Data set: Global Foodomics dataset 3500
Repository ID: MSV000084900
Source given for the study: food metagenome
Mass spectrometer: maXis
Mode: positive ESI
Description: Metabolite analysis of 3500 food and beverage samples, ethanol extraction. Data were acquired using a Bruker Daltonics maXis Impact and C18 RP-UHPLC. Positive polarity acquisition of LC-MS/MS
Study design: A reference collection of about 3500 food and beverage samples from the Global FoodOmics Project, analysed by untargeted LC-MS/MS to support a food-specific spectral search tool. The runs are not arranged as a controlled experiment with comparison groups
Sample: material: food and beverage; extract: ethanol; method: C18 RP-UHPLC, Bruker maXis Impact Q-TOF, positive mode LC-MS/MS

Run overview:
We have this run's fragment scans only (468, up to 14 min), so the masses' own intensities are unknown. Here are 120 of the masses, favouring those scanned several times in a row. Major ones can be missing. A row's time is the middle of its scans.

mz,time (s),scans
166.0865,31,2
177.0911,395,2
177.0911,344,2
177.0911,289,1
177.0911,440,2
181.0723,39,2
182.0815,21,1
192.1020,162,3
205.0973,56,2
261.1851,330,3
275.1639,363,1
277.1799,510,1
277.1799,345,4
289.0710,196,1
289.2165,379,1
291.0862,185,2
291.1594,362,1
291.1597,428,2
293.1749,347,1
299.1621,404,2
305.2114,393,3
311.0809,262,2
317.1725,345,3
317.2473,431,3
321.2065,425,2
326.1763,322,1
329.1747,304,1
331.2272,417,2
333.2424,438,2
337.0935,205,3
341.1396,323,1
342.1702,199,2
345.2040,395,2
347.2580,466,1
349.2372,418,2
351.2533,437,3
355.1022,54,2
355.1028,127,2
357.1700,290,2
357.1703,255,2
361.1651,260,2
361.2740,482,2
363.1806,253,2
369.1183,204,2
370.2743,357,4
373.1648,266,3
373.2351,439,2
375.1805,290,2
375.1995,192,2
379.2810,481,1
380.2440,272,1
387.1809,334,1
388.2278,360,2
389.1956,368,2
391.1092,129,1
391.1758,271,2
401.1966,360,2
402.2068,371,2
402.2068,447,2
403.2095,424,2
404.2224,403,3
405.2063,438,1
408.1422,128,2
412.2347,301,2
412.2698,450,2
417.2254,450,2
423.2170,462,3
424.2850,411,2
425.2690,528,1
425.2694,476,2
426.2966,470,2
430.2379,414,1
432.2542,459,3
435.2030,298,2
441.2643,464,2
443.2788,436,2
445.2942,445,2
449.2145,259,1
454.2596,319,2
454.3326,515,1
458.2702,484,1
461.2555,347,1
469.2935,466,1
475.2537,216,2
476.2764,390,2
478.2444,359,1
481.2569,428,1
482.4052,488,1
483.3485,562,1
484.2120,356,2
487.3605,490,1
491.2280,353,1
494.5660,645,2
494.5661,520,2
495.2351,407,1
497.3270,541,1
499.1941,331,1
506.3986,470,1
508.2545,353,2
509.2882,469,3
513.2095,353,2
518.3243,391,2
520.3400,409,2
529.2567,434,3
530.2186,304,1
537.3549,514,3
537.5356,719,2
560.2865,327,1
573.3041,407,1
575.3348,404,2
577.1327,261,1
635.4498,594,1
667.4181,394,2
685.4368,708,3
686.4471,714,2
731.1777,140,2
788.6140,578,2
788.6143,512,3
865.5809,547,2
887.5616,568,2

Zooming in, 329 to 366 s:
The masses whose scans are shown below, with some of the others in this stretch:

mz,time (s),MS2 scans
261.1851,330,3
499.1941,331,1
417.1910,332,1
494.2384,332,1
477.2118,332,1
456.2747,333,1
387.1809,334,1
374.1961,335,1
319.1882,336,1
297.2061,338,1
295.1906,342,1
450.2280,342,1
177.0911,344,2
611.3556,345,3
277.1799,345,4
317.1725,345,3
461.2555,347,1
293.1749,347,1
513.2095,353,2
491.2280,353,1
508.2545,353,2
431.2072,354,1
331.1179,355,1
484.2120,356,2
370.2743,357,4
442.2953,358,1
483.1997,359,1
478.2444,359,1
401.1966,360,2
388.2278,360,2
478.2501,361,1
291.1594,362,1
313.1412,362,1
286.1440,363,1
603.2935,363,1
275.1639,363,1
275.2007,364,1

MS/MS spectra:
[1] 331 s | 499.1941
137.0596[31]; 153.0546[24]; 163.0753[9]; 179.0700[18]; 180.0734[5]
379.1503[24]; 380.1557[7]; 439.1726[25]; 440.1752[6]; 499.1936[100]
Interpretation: [M+Na]+ of C25H32O9; best candidate, uncertain: COc1cc(CCC(CC(CCc2cc(O)c(O)c(OC)c2)OC(C)=O)OC(C)=O)ccc1O. Confidence 0.56. Class: Diarylheptanoids.
Peak formulas, by exact mass:
m/z 153.0546 C8H9O3+
m/z 163.0753 C10H11O2+
m/z 179.0700 C10H11O3+
m/z 439.1726 C23H28NaO7+ (C2H4O2 lost)
m/z 499.1936 precursor
Candidates for C25H32O9 [M+Na]+, with the chance of each:
COc1cc(CCC(CC(CCc2cc(O)c(O)c(OC)c2)OC(C)=O)OC(C)=O)ccc1O (56%)
none of these (44%)

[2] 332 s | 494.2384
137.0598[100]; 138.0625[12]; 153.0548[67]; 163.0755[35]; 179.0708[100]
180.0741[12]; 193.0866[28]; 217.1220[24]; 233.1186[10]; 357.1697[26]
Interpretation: Comes out with scan 1, and the two masses fit one molecule, C25H32O9, as [M+Na]+ there and [M+NH4]+ here. Tentatively COc1cc(CCC(CC(CCc2cc(O)c(O)c(OC)c2)OC(C)=O)OC(C)=O)ccc1O or a related isomer (C25H32O9, [M+NH4]+). Confidence 0.52. Class: Diarylheptanoids.
Peak formulas, by exact mass:
m/z 153.0548 C8H9O3+
m/z 163.0755 C10H11O2+
m/z 179.0708 C10H11O3+
m/z 193.0866 C11H13O3+
m/z 217.1220 C14H17O2+
m/z 233.1186 C14H17O3+
m/z 357.1697 C21H25O5+
Candidates for C25H32O9 [M+NH4]+, with the chance of each:
COc1cc(CCC(CC(CCc2cc(O)c(O)c(OC)c2)OC(C)=O)OC(C)=O)ccc1O (39%)
none of these (61%)

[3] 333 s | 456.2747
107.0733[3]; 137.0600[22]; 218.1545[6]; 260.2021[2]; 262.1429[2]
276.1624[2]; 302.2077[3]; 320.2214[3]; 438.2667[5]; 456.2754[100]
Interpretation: Ion formula C27H38NO5+; adduct and structure open. Confidence 0.97.
Peak formulas, by exact mass:
m/z 107.0733 C7H9N+•
m/z 218.1545 C14H20NO+
m/z 260.2021 C17H26NO+
m/z 456.2754 precursor

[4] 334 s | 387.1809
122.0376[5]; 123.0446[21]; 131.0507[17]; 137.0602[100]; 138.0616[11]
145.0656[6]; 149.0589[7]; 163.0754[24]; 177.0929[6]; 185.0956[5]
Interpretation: Ion formula C22H27O6+; adduct and structure open. Confidence 1.00. Class: Diarylheptanoids.
Peak formulas, by exact mass:
m/z 123.0446 C7H7O2+
m/z 145.0656 C10H9O+
m/z 163.0754 C10H11O2+
m/z 185.0956 C13H13O+
Candidates, with the chance of each:
COc1cc(CCC(C=CCCc2ccc(O)c(O)c2)OC(C)=O)ccc1O as [M+H]+ (in silico) (9%)
COc1cc(CCC(CC(O)CCc2ccc(O)c(O)c2)OC(C)=O)ccc1O as [M+H-H2O]+ (in silico) (3%)
none of these (88%)

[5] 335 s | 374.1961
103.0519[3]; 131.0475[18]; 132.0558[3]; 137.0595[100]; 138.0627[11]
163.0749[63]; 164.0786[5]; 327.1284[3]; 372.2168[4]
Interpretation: [M+NH4]+ of C21H24O5, probably Gingerenone A, COc1cc(CCC=CC(=O)CCc2ccc(O)c(OC)c2)ccc1O. Confidence 0.83.
Peak formulas, by exact mass:
m/z 163.0749 C10H11O2+
Candidates for C21H24O5 [M+NH4]+, with the chance of each:
Gingerenone A, COc1cc(CCC=CC(=O)CCc2ccc(O)c(OC)c2)ccc1O (83%)
none of these (17%)

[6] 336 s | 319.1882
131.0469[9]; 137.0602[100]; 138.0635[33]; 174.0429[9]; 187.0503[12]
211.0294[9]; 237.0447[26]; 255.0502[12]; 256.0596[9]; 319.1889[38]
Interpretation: Ion C17H28NaO4+, likely [M+Na]+ of C17H28O4; structure open. Another ion of the same compound would help confirm this. Confidence 0.93.
Peak formulas, by exact mass:
m/z 131.0469 C7H8NaO+
m/z 319.1889 precursor

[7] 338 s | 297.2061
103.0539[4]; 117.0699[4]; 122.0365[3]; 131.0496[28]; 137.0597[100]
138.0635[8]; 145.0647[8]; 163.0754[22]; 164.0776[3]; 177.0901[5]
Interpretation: Appears at about the same time as scan 6, and the two masses fit one molecule, C17H28O4, as [M+Na]+ there and [M+H]+ here. Tentatively [6]-Gingerdiol, CCCCCC(O)CC(O)CCc1ccc(O)c(OC)c1 or a related isomer (C17H28O4, [M+H]+). Confidence 0.54.
Peak formulas, by exact mass:
m/z 117.0699 C9H9+
m/z 131.0496 C9H7O+
m/z 145.0647 C10H9O+
m/z 163.0754 C10H11O2+

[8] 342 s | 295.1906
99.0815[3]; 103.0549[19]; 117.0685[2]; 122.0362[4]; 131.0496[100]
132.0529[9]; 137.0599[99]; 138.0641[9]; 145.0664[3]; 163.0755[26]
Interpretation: Ion C17H27O4+, likely [M+H]+ of C17H26O4; structure open. Confidence 0.99.
Peak formulas, by exact mass:
m/z 103.0549 C8H7+
m/z 131.0496 C9H7O+
m/z 163.0755 C10H11O2+
Candidates for C17H26O4 [M+H]+, with the chance of each:
3-hydroxy-1-(4-hydroxy-3-methoxyphenyl)decan-5-one, CCCCCC(=O)CC(O)CCc1ccc(O)c(OC)c1 (in silico) (19%)
none of these (81%)

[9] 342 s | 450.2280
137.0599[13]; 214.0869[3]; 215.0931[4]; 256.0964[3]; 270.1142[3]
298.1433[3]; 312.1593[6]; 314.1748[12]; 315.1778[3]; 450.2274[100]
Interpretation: Ion formula probably C27H32NO5+. Confidence 0.76.
Peak formulas, by exact mass:
m/z 214.0869 C13H12NO2+
m/z 256.0964 C15H14NO3+
m/z 298.1433 C18H20NO3+
m/z 312.1593 C19H22NO3+
m/z 314.1748 C19H24NO3+
m/z 450.2274 precursor

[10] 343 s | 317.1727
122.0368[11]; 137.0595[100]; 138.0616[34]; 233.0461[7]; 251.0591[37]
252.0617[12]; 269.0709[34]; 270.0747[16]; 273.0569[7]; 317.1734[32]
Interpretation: Elutes with scan 8, and the two masses fit one molecule, C17H26O4, as [M+H]+ there and [M+Na]+ here. The ion is then C17H26NaO4+.

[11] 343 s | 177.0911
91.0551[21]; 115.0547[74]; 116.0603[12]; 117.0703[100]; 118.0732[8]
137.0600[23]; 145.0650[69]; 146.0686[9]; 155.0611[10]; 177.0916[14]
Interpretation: Ion formula C11H13O2+; adduct and structure open. Confidence 1.00.
Peak formulas, by exact mass:
m/z 91.0551 C7H7+ (C4H6O2 lost)
m/z 115.0547 C9H7+ (C2H6O2 lost)
m/z 117.0703 C9H9+ (C2H4O2 lost)
m/z 145.0650 C10H9O+ (CH4O lost)
m/z 177.0916 precursor

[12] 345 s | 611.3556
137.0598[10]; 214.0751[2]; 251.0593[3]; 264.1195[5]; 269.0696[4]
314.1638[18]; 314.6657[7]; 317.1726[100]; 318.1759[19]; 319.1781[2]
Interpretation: Elutes with scan 8, and together they fit one molecule, C17H26O4, as [M+H]+ there and [2M+Na]+ here. That would make the ion C34H52NaO8+.
Peak formulas, by exact mass:
m/z 317.1726 C17H26NaO4+

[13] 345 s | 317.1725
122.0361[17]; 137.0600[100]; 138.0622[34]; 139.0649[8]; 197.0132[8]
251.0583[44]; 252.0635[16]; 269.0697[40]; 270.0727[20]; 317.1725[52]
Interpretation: Appears at about the same time as scan 8, and the two masses fit one molecule, C17H26O4, as [M+H]+ there and [M+Na]+ here. The ion is then C17H26NaO4+.

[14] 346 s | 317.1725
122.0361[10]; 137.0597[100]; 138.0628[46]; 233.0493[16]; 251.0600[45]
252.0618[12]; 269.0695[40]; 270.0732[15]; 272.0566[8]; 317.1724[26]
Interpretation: Comes out with scan 8, and the two masses fit one molecule, C17H26O4, as [M+H]+ there and [M+Na]+ here. That would make the ion C17H26NaO4+.

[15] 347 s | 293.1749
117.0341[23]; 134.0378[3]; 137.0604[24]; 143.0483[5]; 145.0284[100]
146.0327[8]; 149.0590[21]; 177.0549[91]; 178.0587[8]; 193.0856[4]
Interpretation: [M+H]+ of C17H24O4, probably 5-hydroxy-1-(4-hydroxy-3-methoxyphenyl)dec-1-en-3-one, CCCCCC(O)CC(=O)C=Cc1ccc(O)c(OC)c1. Confidence 0.71. Class: Cinnamic acids and derivatives.
Peak formulas, by exact mass:
m/z 117.0341 C8H5O+
m/z 145.0284 C9H5O2+
m/z 149.0590 C9H9O2+ (*C=Cc1ccc(O)c(OC)c1)
m/z 177.0549 C10H9O3+ feruloyl acylium
Candidates for C17H24O4 [M+H]+, with the chance of each:
5-hydroxy-1-(4-hydroxy-3-methoxyphenyl)dec-1-en-3-one, CCCCCC(O)CC(=O)C=Cc1ccc(O)c(OC)c1 (71%)
none of these (29%)

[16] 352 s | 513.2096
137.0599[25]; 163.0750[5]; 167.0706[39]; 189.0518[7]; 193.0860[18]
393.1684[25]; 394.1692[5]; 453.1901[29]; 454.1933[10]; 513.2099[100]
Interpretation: [M+Na]+ of C26H34O9; best candidate, uncertain: COc1cc(CCC(CC(CCc2cc(OC)c(O)c(OC)c2)OC(C)=O)OC(C)=O)ccc1O. Confidence 0.65. Class: Diarylheptanoids.
Peak formulas, by exact mass:
m/z 163.0750 C10H11O2+
m/z 167.0706 C9H11O3+
m/z 189.0518 C9H10NaO3+
m/z 193.0860 C11H13O3+
m/z 393.1684 C22H26NaO5+
m/z 453.1901 C24H30NaO7+ (C2H4O2 lost)
m/z 513.2099 precursor
Candidates for C26H34O9 [M+Na]+, with the chance of each:
COc1cc(CCC(CC(CCc2cc(OC)c(O)c(OC)c2)OC(C)=O)OC(C)=O)ccc1O (65%)
none of these (35%)

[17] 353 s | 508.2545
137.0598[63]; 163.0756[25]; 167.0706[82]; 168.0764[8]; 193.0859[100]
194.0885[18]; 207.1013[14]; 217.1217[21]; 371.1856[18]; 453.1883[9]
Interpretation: Appears at about the same time as scan 16, and the two masses fit one molecule, C26H34O9, as [M+Na]+ there and [M+NH4]+ here. [M+NH4]+ of C26H34O9; best candidate, uncertain: COc1cc(CCC(CC(CCc2cc(OC)c(O)c(OC)c2)OC(C)=O)OC(C)=O)ccc1O. Confidence 0.55.
Peak formulas, by exact mass:
m/z 163.0756 C10H11O2+
m/z 167.0706 C9H11O3+
m/z 193.0859 C11H13O3+
m/z 207.1013 C12H15O3+
m/z 217.1217 C14H17O2+
m/z 371.1856 C22H27O5+
Candidates for C26H34O9 [M+NH4]+, with the chance of each:
COc1cc(CCC(CC(CCc2cc(OC)c(O)c(OC)c2)OC(C)=O)OC(C)=O)ccc1O (55%)
none of these (45%)

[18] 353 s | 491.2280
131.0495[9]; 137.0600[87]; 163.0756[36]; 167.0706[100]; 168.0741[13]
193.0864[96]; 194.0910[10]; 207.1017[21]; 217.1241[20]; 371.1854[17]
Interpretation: Appears at about the same time as scan 16, and the two masses fit one molecule, C26H34O9, as [M+Na]+ there and [M+H]+ here. [M+H]+ of C26H34O9; best candidate, uncertain: COc1cc(CCC(CC(CCc2cc(OC)c(O)c(OC)c2)OC(C)=O)OC(C)=O)ccc1O. Confidence 0.67.
Peak formulas, by exact mass:
m/z 131.0495 C9H7O+
m/z 163.0756 C10H11O2+
m/z 167.0706 C9H11O3+
m/z 193.0864 C11H13O3+
m/z 207.1017 C12H15O3+
m/z 371.1854 C22H27O5+
Candidates for C26H34O9 [M+H]+, with the chance of each:
COc1cc(CCC(CC(CCc2cc(OC)c(O)c(OC)c2)OC(C)=O)OC(C)=O)ccc1O (67%)
none of these (33%)

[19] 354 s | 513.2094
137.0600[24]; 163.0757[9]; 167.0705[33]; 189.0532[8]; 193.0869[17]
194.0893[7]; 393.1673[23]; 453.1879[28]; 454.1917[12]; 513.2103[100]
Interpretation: [M+Na]+ of C26H34O9; best candidate, uncertain: COc1cc(CCC(CC(CCc2cc(OC)c(O)c(OC)c2)OC(C)=O)OC(C)=O)ccc1O. Confidence 0.65. Class: Diarylheptanoids.
Peak formulas, by exact mass:
m/z 163.0757 C10H11O2+
m/z 167.0705 C9H11O3+
m/z 189.0532 C9H10NaO3+
m/z 193.0869 C11H13O3+
m/z 393.1673 C22H26NaO5+
m/z 453.1879 C24H30NaO7+ (C2H4O2 lost)
m/z 513.2103 precursor
Candidates for C26H34O9 [M+Na]+, with the chance of each:
COc1cc(CCC(CC(CCc2cc(OC)c(O)c(OC)c2)OC(C)=O)OC(C)=O)ccc1O (65%)
none of these (35%)

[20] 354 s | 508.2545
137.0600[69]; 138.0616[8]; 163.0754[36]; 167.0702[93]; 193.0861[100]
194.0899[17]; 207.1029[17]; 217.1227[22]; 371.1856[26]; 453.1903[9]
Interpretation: Elutes with scan 16, and the two masses fit one molecule, C26H34O9, as [M+Na]+ there and [M+NH4]+ here. [M+NH4]+ of C26H34O9; best candidate, uncertain: COc1cc(CCC(CC(CCc2cc(OC)c(O)c(OC)c2)OC(C)=O)OC(C)=O)ccc1O. Confidence 0.55.
Peak formulas, by exact mass:
m/z 163.0754 C10H11O2+
m/z 167.0702 C9H11O3+
m/z 193.0861 C11H13O3+
m/z 207.1029 C12H15O3+
m/z 217.1227 C14H17O2+
m/z 371.1856 C22H27O5+
Candidates for C26H34O9 [M+NH4]+, with the chance of each:
COc1cc(CCC(CC(CCc2cc(OC)c(O)c(OC)c2)OC(C)=O)OC(C)=O)ccc1O (55%)
none of these (45%)

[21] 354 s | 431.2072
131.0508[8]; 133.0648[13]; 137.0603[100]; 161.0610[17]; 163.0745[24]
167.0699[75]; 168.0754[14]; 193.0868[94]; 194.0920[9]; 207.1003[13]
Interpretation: Ion formula probably C24H31O7+. Another ion of the same compound would help confirm this. Confidence 0.55.
Peak formulas, by exact mass:
m/z 133.0648 C9H9O+
m/z 161.0610 C10H9O2+
m/z 167.0699 C9H11O3+
m/z 193.0868 C11H13O3+

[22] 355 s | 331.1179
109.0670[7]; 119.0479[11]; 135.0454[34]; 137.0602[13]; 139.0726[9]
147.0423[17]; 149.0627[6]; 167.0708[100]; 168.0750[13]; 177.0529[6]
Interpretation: Low-mass fragments fit 167.0708 C9H11O3+. Formula: undetermined. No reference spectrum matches.

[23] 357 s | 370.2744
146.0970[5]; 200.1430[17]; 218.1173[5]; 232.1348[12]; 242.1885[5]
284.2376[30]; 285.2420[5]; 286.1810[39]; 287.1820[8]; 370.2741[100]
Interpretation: Ion formula C24H36NO2+; adduct and structure open. Confidence 0.99.
Peak formulas, by exact mass:
m/z 146.0970 C10H12N+
m/z 200.1430 C14H18N+
m/z 218.1173 C13H16NO2+
m/z 284.2376 C20H30N+ (C4H6O2 lost)
m/z 286.1810 C18H24NO2+ (C6H12 lost)
m/z 370.2741 precursor

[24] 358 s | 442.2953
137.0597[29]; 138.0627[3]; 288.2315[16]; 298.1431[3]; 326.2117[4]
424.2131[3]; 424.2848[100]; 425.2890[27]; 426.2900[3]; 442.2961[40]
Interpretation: Ion formula C27H40NO4+; adduct and structure open. Confidence 0.90.
Peak formulas, by exact mass:
m/z 424.2848 C27H38NO3+ (H2O lost)
m/z 442.2961 precursor

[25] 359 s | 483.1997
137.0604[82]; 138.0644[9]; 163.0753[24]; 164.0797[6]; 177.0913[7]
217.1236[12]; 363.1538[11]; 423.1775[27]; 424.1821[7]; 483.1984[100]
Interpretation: [M+Na]+ of C25H32O8; best candidate, uncertain: Diacetoxy-1,7-bis-(4-hydroxy-3-methoxy-phenyl)heptane, COc1cc(CCC(CC(CCc2ccc(O)c(OC)c2)OC(C)=O)OC(C)=O)ccc1O. Confidence 0.68. Class: Diarylheptanoids.
Peak formulas, by exact mass:
m/z 163.0753 C10H11O2+
m/z 177.0913 C11H13O2+
m/z 217.1236 C14H17O2+
m/z 423.1775 C23H28NaO6+ (C2H4O2 lost)
m/z 483.1984 precursor
Candidates for C25H32O8 [M+Na]+, with the chance of each:
Diacetoxy-1,7-bis-(4-hydroxy-3-methoxy-phenyl)heptane, COc1cc(CCC(CC(CCc2ccc(O)c(OC)c2)OC(C)=O)OC(C)=O)ccc1O (68%)
none of these (32%)

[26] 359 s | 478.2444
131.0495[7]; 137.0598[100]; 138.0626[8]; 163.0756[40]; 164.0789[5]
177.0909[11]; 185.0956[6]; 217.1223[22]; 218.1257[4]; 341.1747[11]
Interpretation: Comes out with scan 25, and together they fit one molecule, C25H32O8, as [M+Na]+ there and [M+NH4]+ here. [M+NH4]+ of C25H32O8; best candidate, uncertain: Diacetoxy-1,7-bis-(4-hydroxy-3-methoxy-phenyl)heptane, COc1cc(CCC(CC(CCc2ccc(O)c(OC)c2)OC(C)=O)OC(C)=O)ccc1O. Confidence 0.60. Class: Diarylheptanoids.
Peak formulas, by exact mass:
m/z 131.0495 C9H7O+
m/z 163.0756 C10H11O2+
m/z 177.0909 C11H13O2+
m/z 185.0956 C13H13O+
m/z 217.1223 C14H17O2+
m/z 341.1747 C21H25O4+
Candidates for C25H32O8 [M+NH4]+, with the chance of each:
Diacetoxy-1,7-bis-(4-hydroxy-3-methoxy-phenyl)heptane, COc1cc(CCC(CC(CCc2ccc(O)c(OC)c2)OC(C)=O)OC(C)=O)ccc1O (60%)
none of these (40%)

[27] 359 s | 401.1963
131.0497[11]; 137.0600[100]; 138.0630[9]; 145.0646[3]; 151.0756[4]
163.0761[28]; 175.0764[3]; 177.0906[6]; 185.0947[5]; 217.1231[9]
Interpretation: Ion formula C23H29O6+; adduct and structure open. Confidence 1.00. Class: Diarylheptanoids.
Peak formulas, by exact mass:
m/z 131.0497 C9H7O+
m/z 163.0761 C10H11O2+
m/z 177.0906 C11H13O2+
m/z 217.1231 C14H17O2+
Candidates for C23H30O7 [M+H-H2O]+, with the chance of each:
COc1cc(CCC(O)CC(CCc2ccc(O)c(OC)c2)OC(C)=O)ccc1O (15%)
none of these (85%)

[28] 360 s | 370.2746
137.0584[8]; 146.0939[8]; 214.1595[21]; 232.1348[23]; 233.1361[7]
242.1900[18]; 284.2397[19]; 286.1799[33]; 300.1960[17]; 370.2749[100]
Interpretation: Ion formula probably C24H36NO2+. Confidence 0.87.
Peak formulas, by exact mass:
m/z 214.1595 C15H20N+
m/z 242.1900 C17H24N+
m/z 286.1799 C18H24NO2+ (C6H12 lost)
m/z 300.1960 C19H26NO2+ (C5H10 lost)
m/z 370.2749 precursor

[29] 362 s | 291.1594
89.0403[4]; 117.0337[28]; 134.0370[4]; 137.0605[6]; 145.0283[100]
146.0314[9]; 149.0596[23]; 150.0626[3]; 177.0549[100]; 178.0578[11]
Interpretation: Ion C17H23O4+, likely [M+H]+ of C17H22O4; structure open. Confidence 0.97.
Peak formulas, by exact mass:
m/z 117.0337 C8H5O+
m/z 145.0283 C9H5O2+
m/z 149.0596 C9H9O2+
m/z 177.0549 C10H9O3+
Candidates for C17H22O4 [M+H]+, with the chance of each:
[6]-Dehydrogingerdione, CCCCCC(=O)CC(=O)C=Cc1ccc(O)c(OC)c1 (33%)
none of these (67%)

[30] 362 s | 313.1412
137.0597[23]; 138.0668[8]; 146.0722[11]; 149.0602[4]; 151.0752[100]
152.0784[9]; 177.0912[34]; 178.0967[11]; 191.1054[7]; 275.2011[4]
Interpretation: Comes out with scan 29, and the two masses fit one molecule, C17H22O4, as [M+H]+ there and [M+Na]+ here. That would make the ion C17H22NaO4+.
Peak formulas, by exact mass:
m/z 146.0722 C10H10O+•
m/z 151.0752 C9H11O2+
m/z 177.0912 C11H13O2+
m/z 191.1054 C10H16NaO2+

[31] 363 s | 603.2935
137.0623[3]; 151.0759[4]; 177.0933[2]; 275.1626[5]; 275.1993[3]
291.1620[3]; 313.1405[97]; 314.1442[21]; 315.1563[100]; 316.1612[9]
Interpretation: Appears at about the same time as scan 29, and the two masses fit one molecule, C17H22O4, as [M+H]+ there and [2M+Na]+ here. That would make the ion C34H44NaO8+.

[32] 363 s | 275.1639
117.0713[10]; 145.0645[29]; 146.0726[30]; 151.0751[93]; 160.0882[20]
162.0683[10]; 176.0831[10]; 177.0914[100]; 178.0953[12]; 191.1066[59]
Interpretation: Ion formula C17H23O3+; adduct and structure open. Confidence 0.99.
Peak formulas, by exact mass:
m/z 145.0645 C10H9O+
m/z 146.0726 C10H10O+•
m/z 151.0751 C9H11O2+
m/z 160.0882 C11H12O+•
m/z 162.0683 C10H10O2+•
m/z 177.0914 C11H13O2+ (C6H10O lost)
m/z 191.1066 C12H15O2+ (C5H8O lost)

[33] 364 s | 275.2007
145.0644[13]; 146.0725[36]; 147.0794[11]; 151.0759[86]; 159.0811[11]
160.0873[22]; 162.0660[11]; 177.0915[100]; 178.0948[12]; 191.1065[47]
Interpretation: Ion formula C18H27O2+; adduct and structure open. Confidence 0.99.
Peak formulas, by exact mass:
m/z 145.0644 C10H9O+
m/z 146.0725 C10H10O+•
m/z 151.0759 C9H11O2+
m/z 159.0811 C11H11O+
m/z 177.0915 C11H13O2+ (C7H14 lost)
m/z 191.1065 C12H15O2+ (C6H12 lost)
Candidates for C18H28O3 [M+H-H2O]+, with the chance of each:
CCCCCCCC(O)C=Cc1ccc(OC)c(OC)c1 (in silico) (10%)
none of these (90%)

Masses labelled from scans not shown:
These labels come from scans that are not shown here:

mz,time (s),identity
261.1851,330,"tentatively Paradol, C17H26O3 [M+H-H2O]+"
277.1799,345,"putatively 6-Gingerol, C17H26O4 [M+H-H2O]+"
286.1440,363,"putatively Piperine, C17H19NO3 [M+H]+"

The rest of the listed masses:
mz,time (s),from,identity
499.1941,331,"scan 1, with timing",probably [M+Na]+ of the molecule that gives 494.2384 (C25H32O9)
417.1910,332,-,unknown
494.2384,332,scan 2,"tentatively COc1cc(CCC(CC(CCc2cc(O)c(O)c(OC)c2)OC(C)=O)OC(C)=O)ccc1O or an isomer, C25H32O9 [M+NH4]+"
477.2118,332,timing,probably [M+H]+ of the molecule that gives 494.2384 (C25H32O9)
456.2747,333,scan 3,C27H38NO5+
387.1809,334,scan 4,C22H27O6+
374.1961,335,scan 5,"likely Gingerenone A, C21H24O5 [M+NH4]+"
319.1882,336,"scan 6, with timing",probably [M+Na]+ of the molecule that gives 297.2061 (tentatively [6]-Gingerdiol or an isomer)
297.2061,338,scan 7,"tentatively [6]-Gingerdiol or an isomer, C17H28O4 [M+H]+"
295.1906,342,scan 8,probably C17H26O4 [M+H]+
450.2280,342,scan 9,tentatively C27H32NO5+
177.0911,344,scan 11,C11H13O2+
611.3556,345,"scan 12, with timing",probably [2M+Na]+ of the molecule that gives 277.1799 (putatively 6-Gingerol)
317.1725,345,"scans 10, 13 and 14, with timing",probably [M+Na]+ of the molecule that gives 295.1906 (C17H26O4)
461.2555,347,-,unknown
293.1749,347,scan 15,"likely 5-hydroxy-1-(4-hydroxy-3-methoxyphenyl)dec-1-en-3-one, C17H24O4 [M+H]+"
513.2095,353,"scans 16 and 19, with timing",probably [M+Na]+ of the molecule that gives 491.2280 (C26H34O9)
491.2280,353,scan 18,"tentatively COc1cc(CCC(CC(CCc2cc(OC)c(O)c(OC)c2)OC(C)=O)OC(C)=O)ccc1O, C26H34O9 [M+H]+"
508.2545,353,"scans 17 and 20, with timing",probably [M+NH4]+ of the molecule that gives 491.2280 (C26H34O9)
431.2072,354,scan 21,tentatively C24H31O7+
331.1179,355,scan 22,unknown
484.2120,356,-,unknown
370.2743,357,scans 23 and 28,C24H36NO2+
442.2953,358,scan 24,C27H40NO4+
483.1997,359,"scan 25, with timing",probably [M+Na]+ of the molecule that gives 478.2444 (C25H32O8)
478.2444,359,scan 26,"tentatively Diacetoxy-1,7-bis-(4-hydroxy-3-methoxy-phenyl)heptane, C25H32O8 [M+NH4]+"
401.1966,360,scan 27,C23H29O6+
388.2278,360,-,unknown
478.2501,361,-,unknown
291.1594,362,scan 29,probably C17H22O4 [M+H]+
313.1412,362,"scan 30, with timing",probably [M+Na]+ of the molecule that gives 291.1594 (C17H22O4)
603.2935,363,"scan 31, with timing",probably [2M+Na]+ of the molecule that gives 291.1594 (C17H22O4)
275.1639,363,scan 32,C17H23O3+
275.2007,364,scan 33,C18H27O2+

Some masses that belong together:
- At 332 s, 3 masses probably come from one molecule, tentatively COc1cc(CCC(CC(CCc2cc(O)c(O)c(OC)c2)OC(C)=O)OC(C)=O)ccc1O or an isomer (C25H32O9): 494.2384 [M+NH4]+, 477.2118 [M+H]+ and 499.1941 [M+Na]+.
- At 338 s, 2 masses probably come from one molecule, tentatively [6]-Gingerdiol or an isomer (C17H28O4): 297.2061 [M+H]+ and 319.1882 [M+Na]+.
- At 342 s, 2 masses probably come from one molecule, C17H26O4: 295.1906 [M+H]+ and 317.1725 [M+Na]+.
- At 345 s, 2 masses probably come from one molecule, putatively 6-Gingerol (C17H26O4): 277.1799 [M+H-H2O]+ and 611.3556 [2M+Na]+.
- At 353 s, 3 masses probably come from one molecule, tentatively COc1cc(CCC(CC(CCc2cc(OC)c(O)c(OC)c2)OC(C)=O)OC(C)=O)ccc1O (C26H34O9): 491.2280 [M+H]+, 513.2095 [M+Na]+ and 508.2545 [M+NH4]+.
- At 359 s, 2 masses probably come from one molecule, tentatively Diacetoxy-1,7-bis-(4-hydroxy-3-methoxy-phenyl)heptane (C25H32O8): 478.2444 [M+NH4]+ and 483.1997 [M+Na]+.
- At 362 s, 3 masses probably come from one molecule, C17H22O4: 291.1594 [M+H]+, 313.1412 [M+Na]+ and 603.2935 [2M+Na]+.